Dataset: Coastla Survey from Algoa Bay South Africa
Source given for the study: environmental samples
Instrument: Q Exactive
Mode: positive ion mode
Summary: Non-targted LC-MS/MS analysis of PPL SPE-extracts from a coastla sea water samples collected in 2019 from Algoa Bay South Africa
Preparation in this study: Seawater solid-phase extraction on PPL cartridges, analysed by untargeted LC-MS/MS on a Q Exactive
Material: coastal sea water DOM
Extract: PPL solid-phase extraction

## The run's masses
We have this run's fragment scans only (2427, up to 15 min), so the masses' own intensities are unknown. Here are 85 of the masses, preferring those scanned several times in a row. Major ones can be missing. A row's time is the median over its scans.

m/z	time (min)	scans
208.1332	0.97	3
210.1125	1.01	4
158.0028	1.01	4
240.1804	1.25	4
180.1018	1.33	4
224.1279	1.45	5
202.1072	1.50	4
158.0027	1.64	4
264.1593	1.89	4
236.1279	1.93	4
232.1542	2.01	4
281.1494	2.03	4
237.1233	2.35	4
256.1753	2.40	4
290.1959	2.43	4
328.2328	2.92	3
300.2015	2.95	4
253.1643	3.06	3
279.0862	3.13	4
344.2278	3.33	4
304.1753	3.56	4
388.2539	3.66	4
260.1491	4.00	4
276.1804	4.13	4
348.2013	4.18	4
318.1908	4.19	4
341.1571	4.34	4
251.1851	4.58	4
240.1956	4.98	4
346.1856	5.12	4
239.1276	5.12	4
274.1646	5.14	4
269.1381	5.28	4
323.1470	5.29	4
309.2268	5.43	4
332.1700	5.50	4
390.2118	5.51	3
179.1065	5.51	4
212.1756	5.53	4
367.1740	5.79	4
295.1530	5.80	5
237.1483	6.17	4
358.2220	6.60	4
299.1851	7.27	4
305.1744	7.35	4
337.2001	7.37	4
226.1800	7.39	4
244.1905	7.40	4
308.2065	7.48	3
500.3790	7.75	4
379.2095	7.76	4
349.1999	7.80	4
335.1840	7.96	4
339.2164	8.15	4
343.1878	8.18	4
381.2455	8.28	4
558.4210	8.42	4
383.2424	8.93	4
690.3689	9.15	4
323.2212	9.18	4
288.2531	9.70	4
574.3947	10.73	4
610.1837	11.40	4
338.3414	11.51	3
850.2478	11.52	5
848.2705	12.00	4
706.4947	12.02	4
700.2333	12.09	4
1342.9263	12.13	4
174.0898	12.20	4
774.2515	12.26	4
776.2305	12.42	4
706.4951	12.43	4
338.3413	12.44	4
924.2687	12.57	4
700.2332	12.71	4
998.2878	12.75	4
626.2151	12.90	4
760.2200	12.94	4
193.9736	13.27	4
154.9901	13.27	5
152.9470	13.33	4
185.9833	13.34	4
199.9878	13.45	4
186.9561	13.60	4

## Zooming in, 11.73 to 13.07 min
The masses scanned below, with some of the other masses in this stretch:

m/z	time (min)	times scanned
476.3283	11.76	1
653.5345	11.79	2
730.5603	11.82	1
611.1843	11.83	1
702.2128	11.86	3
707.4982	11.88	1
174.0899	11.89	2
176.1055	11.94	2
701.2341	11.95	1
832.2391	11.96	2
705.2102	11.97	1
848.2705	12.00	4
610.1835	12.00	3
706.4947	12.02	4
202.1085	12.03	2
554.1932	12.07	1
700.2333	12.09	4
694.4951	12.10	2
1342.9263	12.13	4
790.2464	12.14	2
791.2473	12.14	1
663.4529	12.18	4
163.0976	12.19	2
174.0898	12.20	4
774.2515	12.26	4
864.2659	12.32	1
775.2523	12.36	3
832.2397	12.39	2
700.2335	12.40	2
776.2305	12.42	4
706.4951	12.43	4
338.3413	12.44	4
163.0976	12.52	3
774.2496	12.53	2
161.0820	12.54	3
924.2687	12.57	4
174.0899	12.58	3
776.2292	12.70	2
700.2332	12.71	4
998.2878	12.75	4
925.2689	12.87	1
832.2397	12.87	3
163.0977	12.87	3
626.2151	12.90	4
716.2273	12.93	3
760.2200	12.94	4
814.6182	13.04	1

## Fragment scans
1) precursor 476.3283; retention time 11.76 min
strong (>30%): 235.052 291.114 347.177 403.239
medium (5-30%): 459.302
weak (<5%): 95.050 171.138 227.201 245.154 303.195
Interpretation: Tentatively bis(2,4-ditert-butylphenyl) hydrogen phosphite, CC(C)(C)c1ccc(OP(O)Oc2ccc(C(C)(C)C)cc2C(C)(C)C)c(C(C)(C)C)c1 (C28H43O3P, [M+NH4]+). Likely class: Benzene and substituted derivatives.
Ranked candidates for C28H43O3P [M+NH4]+: bis(2,4-ditert-butylphenyl) hydrogen phosphite, CC(C)(C)c1ccc(OP(O)Oc2ccc(C(C)(C)C)cc2C(C)(C)C)c(C(C)(C)C)c1, p=0.57; other, p=0.43
Fragment ions: 235.052: C12H12O3P+; 291.114: C16H20O3P+; 347.177: C20H28O3P+; 403.239: C24H36O3P+ loss of C4H11N; 459.302: C28H44O3P+ loss of NH3

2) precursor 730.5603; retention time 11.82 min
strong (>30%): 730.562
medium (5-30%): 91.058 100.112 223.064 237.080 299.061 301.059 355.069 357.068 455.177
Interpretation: Best ion formula, uncertain: C42H77NNaO7+. Another ion of the same compound would help confirm this.

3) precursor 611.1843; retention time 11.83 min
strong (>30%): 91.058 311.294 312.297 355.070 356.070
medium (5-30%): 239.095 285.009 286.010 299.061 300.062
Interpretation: Unassigned.

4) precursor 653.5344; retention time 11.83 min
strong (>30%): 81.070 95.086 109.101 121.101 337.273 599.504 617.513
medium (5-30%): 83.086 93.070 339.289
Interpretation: Best ion formula, uncertain: C39H73O7+.
Fragment ions: 81.070: C6H9+; 83.086: C6H11+; 93.070: C7H9+; 95.086: C7H11+; 109.101: C8H13+; 337.273: C21H37O3+; 339.289: C21H39O3+; 599.504: C39H67O4+ loss of 3 H2O; 617.513: C39H69O5+ loss of 2 H2O

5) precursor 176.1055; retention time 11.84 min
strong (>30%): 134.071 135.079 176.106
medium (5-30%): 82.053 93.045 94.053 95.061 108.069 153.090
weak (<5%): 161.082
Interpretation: Low-mass fragments fit 134.071 C7H8N3+.

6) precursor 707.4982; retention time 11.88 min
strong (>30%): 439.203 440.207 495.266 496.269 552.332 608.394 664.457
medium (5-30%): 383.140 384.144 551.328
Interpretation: Ranked ion formulas (unconfirmed): C43H67N2O6+, score 0.15.

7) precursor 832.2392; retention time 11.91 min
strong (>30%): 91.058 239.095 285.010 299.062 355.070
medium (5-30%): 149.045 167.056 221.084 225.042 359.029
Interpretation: Low-mass fragments fit 149.045 C5H9O5+.

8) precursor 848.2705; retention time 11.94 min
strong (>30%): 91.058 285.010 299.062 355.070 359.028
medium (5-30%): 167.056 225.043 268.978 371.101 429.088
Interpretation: Likely siloxane background ion.

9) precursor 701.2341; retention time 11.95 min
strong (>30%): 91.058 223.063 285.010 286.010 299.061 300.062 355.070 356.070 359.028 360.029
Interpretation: Likely siloxane background ion.

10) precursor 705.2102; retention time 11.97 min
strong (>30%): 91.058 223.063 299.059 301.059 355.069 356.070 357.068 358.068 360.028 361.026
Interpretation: Unknown.

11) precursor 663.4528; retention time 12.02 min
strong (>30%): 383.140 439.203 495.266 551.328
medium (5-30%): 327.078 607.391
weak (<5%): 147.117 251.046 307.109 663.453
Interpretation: Ranked ion formulas (unconfirmed): C44H59N2O3+, score 0.14. Mass differences fit C4H8 to 607.391.

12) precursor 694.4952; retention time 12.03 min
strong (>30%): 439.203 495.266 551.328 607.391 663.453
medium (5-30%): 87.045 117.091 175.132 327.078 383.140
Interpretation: Low-mass fragments fit 117.091 C6H13O2+, 87.045 C4H7O2+.

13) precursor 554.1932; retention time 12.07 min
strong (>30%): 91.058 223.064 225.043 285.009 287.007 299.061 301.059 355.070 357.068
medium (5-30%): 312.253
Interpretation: Unknown.

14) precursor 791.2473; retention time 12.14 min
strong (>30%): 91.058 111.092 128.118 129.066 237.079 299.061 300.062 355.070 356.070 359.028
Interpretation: Likely siloxane background ion.

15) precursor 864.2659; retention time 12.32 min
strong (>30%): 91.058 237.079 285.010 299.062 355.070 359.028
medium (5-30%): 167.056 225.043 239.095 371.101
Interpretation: No annotation.

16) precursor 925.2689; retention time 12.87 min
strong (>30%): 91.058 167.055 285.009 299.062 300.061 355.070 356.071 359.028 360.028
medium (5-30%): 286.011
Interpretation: Likely siloxane background ion.

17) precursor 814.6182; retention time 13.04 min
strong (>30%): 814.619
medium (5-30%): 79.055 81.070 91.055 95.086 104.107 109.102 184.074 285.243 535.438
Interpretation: Low-mass fragments fit 109.102 C8H13+, 104.107 C5H14NO+, 95.086 C7H11+, 91.055 C7H7+, 81.070 C6H9+, 79.055 C6H7+.

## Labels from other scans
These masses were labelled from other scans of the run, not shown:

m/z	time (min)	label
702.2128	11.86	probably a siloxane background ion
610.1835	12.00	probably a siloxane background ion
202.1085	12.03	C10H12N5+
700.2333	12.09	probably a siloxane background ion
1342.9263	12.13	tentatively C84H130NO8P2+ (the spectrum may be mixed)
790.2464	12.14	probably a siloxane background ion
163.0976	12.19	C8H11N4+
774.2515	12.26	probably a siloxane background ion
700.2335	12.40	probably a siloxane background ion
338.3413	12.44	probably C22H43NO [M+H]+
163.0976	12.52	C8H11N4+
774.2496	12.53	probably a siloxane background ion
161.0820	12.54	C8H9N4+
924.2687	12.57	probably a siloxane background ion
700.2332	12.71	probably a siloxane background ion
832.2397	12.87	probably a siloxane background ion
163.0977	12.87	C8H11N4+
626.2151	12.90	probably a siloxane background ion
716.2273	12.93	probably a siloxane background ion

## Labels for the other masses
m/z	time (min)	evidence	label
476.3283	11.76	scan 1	tentatively bis(2,4-ditert-butylphenyl) hydrogen phosphite, C28H43O3P [M+NH4]+, usually a lab contaminant
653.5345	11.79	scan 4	tentatively C39H73O7+
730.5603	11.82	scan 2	tentatively C42H77NNaO7+
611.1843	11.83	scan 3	unknown
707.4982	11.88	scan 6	unknown
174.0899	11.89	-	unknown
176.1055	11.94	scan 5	unknown
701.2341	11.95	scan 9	probably a siloxane background ion
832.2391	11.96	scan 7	unknown
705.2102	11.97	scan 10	unknown
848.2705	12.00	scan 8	probably a siloxane background ion
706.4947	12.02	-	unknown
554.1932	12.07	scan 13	unknown
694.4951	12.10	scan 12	unknown
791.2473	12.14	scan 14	probably a siloxane background ion
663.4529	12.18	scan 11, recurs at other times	unknown (perhaps background, or a peak's tail)
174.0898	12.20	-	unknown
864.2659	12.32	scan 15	unknown
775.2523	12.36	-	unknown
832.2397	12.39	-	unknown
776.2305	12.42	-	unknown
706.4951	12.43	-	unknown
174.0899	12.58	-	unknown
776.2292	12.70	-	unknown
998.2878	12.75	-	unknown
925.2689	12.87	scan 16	probably a siloxane background ion
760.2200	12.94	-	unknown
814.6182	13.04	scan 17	unknown